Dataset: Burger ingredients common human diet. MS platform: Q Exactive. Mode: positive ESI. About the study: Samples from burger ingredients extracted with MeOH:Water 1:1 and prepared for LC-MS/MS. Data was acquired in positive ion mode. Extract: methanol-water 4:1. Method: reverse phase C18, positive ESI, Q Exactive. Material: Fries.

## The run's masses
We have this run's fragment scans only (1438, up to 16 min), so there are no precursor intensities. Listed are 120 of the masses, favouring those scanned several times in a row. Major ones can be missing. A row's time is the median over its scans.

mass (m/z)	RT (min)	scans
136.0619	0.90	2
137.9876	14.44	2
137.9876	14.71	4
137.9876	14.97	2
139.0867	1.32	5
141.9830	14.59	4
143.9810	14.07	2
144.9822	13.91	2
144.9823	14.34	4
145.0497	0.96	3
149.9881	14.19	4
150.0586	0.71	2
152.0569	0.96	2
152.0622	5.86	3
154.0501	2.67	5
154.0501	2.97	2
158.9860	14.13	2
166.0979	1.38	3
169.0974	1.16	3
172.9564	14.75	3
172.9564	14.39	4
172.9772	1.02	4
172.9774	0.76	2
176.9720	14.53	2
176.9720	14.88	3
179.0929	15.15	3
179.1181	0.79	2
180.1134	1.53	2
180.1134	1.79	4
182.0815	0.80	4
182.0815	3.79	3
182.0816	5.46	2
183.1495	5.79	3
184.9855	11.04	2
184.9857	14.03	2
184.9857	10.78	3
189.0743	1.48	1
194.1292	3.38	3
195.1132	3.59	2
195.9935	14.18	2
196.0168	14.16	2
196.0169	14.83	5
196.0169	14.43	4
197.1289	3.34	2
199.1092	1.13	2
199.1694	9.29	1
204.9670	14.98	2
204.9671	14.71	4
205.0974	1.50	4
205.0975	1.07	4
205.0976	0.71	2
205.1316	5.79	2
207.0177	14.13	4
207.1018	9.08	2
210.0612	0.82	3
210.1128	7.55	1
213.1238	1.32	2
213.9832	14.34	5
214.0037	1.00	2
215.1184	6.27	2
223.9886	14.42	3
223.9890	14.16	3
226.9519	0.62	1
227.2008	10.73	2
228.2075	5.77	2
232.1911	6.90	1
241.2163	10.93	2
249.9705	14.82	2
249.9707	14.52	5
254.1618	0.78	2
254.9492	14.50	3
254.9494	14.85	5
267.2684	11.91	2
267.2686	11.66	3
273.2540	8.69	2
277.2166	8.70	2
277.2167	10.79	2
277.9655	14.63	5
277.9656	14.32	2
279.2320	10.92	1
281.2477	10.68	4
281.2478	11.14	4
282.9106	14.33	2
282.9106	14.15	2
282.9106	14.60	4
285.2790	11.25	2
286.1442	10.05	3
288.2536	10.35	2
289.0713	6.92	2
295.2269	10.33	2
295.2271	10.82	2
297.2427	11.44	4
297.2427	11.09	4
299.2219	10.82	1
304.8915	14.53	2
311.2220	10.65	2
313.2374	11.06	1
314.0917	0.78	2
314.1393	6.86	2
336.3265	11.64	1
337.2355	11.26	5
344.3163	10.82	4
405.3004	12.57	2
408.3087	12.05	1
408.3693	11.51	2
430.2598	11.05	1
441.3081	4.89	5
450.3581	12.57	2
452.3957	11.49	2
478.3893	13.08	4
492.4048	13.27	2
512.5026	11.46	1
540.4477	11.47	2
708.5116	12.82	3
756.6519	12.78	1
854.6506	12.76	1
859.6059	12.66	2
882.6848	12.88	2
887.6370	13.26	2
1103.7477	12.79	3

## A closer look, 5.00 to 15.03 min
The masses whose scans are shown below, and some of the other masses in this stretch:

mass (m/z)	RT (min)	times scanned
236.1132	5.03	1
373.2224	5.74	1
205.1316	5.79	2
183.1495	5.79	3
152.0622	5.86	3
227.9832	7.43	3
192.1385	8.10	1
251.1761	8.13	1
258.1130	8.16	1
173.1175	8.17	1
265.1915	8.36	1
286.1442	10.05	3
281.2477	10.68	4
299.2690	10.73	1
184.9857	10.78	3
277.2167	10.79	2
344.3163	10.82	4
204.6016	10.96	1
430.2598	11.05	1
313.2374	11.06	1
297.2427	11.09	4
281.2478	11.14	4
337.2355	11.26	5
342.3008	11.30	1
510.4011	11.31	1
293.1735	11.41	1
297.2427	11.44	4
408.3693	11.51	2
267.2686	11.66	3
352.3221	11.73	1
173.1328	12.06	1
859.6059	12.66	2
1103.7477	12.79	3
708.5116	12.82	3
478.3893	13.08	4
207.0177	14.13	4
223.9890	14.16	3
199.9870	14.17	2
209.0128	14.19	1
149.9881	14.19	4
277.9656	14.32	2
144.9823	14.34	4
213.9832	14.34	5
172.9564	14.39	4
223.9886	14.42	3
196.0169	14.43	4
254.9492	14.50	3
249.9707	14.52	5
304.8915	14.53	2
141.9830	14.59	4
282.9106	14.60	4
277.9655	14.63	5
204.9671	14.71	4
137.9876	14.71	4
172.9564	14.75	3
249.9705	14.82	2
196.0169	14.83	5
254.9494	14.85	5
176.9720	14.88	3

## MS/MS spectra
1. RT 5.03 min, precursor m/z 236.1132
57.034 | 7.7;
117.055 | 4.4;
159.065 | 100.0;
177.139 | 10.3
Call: Likely triacetin, CC(=O)OCC(COC(C)=O)OC(C)=O (C9H14O6, [M+NH4]+). (p = 0.78).
Fragment ions:
- 159.065 C7H11O4+ (C2H7NO2 lost)
- 117.055 C5H9O3+
- 57.034 C3H5O+
Chance of each structure for C9H14O6 [M+NH4]+:
- triacetin, CC(=O)OCC(COC(C)=O)OC(C)=O (0.78)
- none of these (0.22)

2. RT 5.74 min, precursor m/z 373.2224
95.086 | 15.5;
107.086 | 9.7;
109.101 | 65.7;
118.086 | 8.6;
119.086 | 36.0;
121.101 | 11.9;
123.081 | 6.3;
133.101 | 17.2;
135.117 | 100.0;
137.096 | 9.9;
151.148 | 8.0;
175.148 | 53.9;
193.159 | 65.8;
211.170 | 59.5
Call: C19H33O7+; most likely C19H32O7 as [M+H]+. No structure assigned. (p = 0.97).
Fragment ions:
- 211.170 C13H23O2+
- 193.159 C13H21O+
- 175.148 C13H19+
- 151.148 C11H19+
- 137.096 C9H13O+
- 135.117 C10H15+
- 133.101 C10H13+
- 123.081 C8H11O+
- 121.101 C9H13+
- 119.086 C9H11+
- 109.101 C8H13+
- 107.086 C8H11+
- 95.086 C7H11+
Chance of each structure for C19H32O7 [M+H]+:
- CC1=CC(=O)CC(C)(C)C1CCC(C)OC1OC(CO)C(O)C(O)C1O (0.12)
- none of these (0.88)

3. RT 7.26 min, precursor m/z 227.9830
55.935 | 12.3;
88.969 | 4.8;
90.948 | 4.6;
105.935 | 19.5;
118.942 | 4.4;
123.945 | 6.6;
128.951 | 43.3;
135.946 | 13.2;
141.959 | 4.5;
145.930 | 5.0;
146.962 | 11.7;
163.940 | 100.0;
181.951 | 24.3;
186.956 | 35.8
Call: Reads as inorganic or metal-containing ion. (p = 0.80)

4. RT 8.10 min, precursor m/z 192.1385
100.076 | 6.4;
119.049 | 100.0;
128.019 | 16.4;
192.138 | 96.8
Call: The ion is C12H18NO+. (p = 1.00).
Fragment ions:
- 192.138 C12H18NO+ precursor
- 119.049 C8H7O+ (C4H11N lost)
- 100.076 C5H10NO+ (C7H8 lost)

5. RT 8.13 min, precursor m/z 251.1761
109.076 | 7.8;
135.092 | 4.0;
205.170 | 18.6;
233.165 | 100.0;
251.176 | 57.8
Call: C14H23N2O2+; most likely C14H22N2O2 as [M+H]+. No structure assigned. (p = 0.90).
Fragment ions:
- 251.176 C14H23N2O2+ precursor
- 233.165 C14H21N2O+ (H2O lost)
- 205.170 C13H21N2+ (CH2O2 lost)
- 135.092 C8H11N2+
- 109.076 C6H9N2+

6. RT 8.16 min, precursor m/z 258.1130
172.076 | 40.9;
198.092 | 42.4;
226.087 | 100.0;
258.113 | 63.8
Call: The ion is C15H16NO3+. (p = 0.99).
Fragment ions:
- 258.113 C15H16NO3+ precursor
- 226.087 C14H12NO2+ (CH4O lost)
- 198.092 C13H12NO+ (C2H4O2 lost)
- 172.076 C11H10NO+ (C4H6O2 lost)

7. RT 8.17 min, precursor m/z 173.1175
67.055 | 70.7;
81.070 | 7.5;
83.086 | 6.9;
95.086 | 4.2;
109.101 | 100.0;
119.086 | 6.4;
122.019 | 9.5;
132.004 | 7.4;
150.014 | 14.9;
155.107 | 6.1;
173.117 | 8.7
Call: The ion is C9H17O3+. (p = 1.00).
Fragment ions:
- 173.117 C9H17O3+ precursor
- 155.107 C9H15O2+ (H2O lost)
- 119.086 C9H11+ (3 H2O lost)
- 109.101 C8H13+ (CH2O2 + H2O lost)
- 95.086 C7H11+ (C2H6O3 lost)
- 83.086 C6H11+ (C3H6O3 lost)
- 81.070 C6H9+ (C3H8O3 lost)
- 67.055 C5H7+

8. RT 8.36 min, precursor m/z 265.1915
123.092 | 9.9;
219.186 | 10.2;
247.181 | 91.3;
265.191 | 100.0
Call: The ion is C15H25N2O2+. (p = 1.00).
Fragment ions:
- 265.191 C15H25N2O2+ precursor
- 247.181 C15H23N2O+ (H2O lost)
- 219.186 C14H23N2+ (CH2O2 lost)
- 123.092 C7H11N2+

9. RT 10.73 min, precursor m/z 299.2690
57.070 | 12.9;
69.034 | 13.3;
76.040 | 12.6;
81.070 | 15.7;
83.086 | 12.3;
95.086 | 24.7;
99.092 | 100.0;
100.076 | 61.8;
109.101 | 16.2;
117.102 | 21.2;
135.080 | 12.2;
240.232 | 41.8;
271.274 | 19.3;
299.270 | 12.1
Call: Ion formula probably C17H35N2O2+. (p = 0.84).
Fragment ions:
- 299.270 C17H35N2O2+ precursor
- 271.274 C16H35N2O+ (CO lost)
- 240.232 C15H30NO+ (C2H5NO lost)
- 135.080 C9H11O+
- 117.102 C5H13N2O+
- 109.101 C8H13+
- 100.076 C5H10NO+
- 99.092 C5H11N2+
- 95.086 C7H11+
- 83.086 C6H11+
- 81.070 C6H9+
- 76.040 C2H6NO2+
- 69.034 C4H5O+
- 57.070 C4H9+
Chance of each structure for C17H34N2O2 [M+H]+:
- N-(5-amino-5-oxopentyl)dodecanamide, CCCCCCCCCCCC(=O)NCCCCC(N)=O (0.16)
- CCCCCCCCCCCC(=O)NCCCNC(C)=O (in silico) (0.06)
- none of these (0.78)

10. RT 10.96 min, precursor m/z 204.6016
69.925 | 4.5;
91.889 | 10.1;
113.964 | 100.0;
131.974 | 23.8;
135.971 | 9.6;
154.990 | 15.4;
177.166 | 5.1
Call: Reads as inorganic or metal-containing ion. (p = 0.65)

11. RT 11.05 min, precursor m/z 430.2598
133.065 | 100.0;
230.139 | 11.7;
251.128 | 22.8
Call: Ranked ion formulas (unconfirmed): C25H36NO5+, score 0.83. Assuming C25H36NO5+: fragments: 251.128 C14H19O4+, 230.139 C11H20NO4+, 133.065 C9H9O+.

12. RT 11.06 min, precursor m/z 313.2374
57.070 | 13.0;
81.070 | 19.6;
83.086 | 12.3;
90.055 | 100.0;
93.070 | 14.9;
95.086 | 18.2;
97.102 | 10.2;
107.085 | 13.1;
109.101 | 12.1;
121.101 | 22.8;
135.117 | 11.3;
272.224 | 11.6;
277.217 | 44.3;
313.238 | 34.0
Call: The ion is C18H33O4+. This scan alone may not settle the call. (p = 0.98).
Fragment ions:
- 313.238 C18H33O4+ precursor
- 277.217 C18H29O2+ (2 H2O lost)
- 135.117 C10H15+
- 121.101 C9H13+
- 109.101 C8H13+
- 107.085 C8H11+
- 97.102 C7H13+
- 95.086 C7H11+
- 93.070 C7H9+
- 83.086 C6H11+
- 81.070 C6H9+
- 57.070 C4H9+

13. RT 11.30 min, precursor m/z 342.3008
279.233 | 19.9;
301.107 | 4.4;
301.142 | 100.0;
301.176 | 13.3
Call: Ion formula probably C20H40NO3+. This scan alone may not settle the call. Much of the strong signal is not assigned to this ion.

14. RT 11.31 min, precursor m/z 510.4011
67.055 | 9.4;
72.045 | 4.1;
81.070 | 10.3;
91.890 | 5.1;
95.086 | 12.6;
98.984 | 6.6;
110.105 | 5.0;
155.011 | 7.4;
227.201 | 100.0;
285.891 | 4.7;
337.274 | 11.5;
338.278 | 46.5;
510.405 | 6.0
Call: Ion formula probably C26H56NO8+. This spectrum alone may not be enough to confirm it. (p = 0.52).
Fragment ions:
- 510.405 C26H56NO8+ precursor
- 227.201 C14H27O2+
- 95.086 C7H11+
- 81.070 C6H9+
- 67.055 C5H7+

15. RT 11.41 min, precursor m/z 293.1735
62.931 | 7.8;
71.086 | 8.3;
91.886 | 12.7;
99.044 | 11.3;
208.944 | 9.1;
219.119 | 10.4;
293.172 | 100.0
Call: Ion formula probably C15H26NaO4+. This scan alone may not settle the call.

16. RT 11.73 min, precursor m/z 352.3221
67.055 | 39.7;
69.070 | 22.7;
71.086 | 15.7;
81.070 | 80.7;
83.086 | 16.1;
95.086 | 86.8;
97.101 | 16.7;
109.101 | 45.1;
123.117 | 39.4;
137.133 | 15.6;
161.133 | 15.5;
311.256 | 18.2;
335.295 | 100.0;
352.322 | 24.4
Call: A weak lead: FA 22:3, C22H38O2, [M+NH4]+. (p = 0.54).
Fragment ions:
- 352.322 C22H42NO2+ precursor
- 335.295 C22H39O2+ (NH3 lost)
- 161.133 C12H17+
- 137.133 C10H17+
- 123.117 C9H15+
- 109.101 C8H13+
- 97.101 C7H13+
- 95.086 C7H11+
- 83.086 C6H11+
- 81.070 C6H9+
- 71.086 C5H11+
- 69.070 C5H9+
- 67.055 C5H7+

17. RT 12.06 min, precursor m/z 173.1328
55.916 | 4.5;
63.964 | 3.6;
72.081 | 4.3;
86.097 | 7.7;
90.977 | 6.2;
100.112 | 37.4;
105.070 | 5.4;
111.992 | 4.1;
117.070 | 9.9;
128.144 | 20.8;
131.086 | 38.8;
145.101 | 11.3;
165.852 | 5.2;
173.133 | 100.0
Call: Precursor loses C2H4 to 145.101, C3H6 to 131.086, C4H8 to 117.070, C5H8 to 105.070.

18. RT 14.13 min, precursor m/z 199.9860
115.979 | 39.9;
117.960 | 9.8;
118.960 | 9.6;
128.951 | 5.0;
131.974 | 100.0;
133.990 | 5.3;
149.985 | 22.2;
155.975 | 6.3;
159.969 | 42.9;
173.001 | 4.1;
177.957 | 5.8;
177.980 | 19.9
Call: Reads as inorganic or metal-containing ion. (p = 0.80)

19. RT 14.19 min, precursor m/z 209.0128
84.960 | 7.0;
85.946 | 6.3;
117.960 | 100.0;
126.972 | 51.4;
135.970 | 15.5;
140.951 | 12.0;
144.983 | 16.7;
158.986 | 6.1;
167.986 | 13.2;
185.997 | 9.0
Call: Reads as inorganic or metal-containing ion. (p = 0.80)

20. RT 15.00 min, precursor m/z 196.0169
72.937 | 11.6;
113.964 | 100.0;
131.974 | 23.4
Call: Reads as inorganic or metal-containing ion. (p = 0.80)

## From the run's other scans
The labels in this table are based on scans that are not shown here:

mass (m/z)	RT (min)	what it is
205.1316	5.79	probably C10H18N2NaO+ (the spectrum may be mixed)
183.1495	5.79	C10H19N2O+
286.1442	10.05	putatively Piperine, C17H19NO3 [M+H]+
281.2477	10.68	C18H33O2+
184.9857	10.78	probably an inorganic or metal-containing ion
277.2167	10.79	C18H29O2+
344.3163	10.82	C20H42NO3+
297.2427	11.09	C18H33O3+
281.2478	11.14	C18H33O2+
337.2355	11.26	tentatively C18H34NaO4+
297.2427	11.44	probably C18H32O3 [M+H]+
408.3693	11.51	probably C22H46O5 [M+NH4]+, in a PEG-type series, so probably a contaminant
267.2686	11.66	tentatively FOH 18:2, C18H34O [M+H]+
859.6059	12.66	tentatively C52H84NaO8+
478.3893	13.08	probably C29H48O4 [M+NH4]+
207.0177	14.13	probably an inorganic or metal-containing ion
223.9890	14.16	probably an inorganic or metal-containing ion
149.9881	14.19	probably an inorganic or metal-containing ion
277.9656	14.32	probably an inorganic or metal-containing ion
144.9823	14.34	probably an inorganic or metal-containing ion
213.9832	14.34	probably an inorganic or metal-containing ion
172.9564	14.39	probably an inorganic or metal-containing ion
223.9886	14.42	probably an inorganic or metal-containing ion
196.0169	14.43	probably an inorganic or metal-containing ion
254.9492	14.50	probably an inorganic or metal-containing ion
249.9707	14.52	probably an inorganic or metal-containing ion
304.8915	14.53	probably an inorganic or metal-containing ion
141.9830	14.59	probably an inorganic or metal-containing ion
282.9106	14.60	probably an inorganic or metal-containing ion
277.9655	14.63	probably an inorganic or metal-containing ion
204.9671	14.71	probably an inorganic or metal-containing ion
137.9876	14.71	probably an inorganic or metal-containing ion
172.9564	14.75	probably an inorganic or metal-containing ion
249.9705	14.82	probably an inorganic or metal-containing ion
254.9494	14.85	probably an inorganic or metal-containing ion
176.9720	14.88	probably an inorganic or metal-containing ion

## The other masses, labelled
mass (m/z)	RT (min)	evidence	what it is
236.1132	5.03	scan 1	likely triacetin, C9H14O6 [M+NH4]+
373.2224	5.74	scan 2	probably C19H32O7 [M+H]+
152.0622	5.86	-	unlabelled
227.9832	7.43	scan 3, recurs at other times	probably an inorganic or metal-containing ion (perhaps background, or a peak's tail)
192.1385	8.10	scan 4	C12H18NO+
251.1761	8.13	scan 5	probably C14H22N2O2 [M+H]+
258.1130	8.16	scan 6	C15H16NO3+
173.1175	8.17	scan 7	C9H17O3+
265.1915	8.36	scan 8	C15H25N2O2+
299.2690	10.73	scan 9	tentatively C17H35N2O2+
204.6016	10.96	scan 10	probably an inorganic or metal-containing ion
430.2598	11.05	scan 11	unlabelled
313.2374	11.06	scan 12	probably C18H33O4+
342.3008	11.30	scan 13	tentatively C20H40NO3+ (the spectrum may be mixed)
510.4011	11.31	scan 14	tentatively C26H56NO8+
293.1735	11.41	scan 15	tentatively C15H26NaO4+
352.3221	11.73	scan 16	tentatively FA 22:3, C22H38O2 [M+NH4]+
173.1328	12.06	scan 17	unlabelled
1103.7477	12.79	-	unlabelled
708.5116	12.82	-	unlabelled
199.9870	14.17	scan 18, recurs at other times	probably an inorganic or metal-containing ion (perhaps background, or a peak's tail)
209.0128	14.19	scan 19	probably an inorganic or metal-containing ion
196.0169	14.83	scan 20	probably an inorganic or metal-containing ion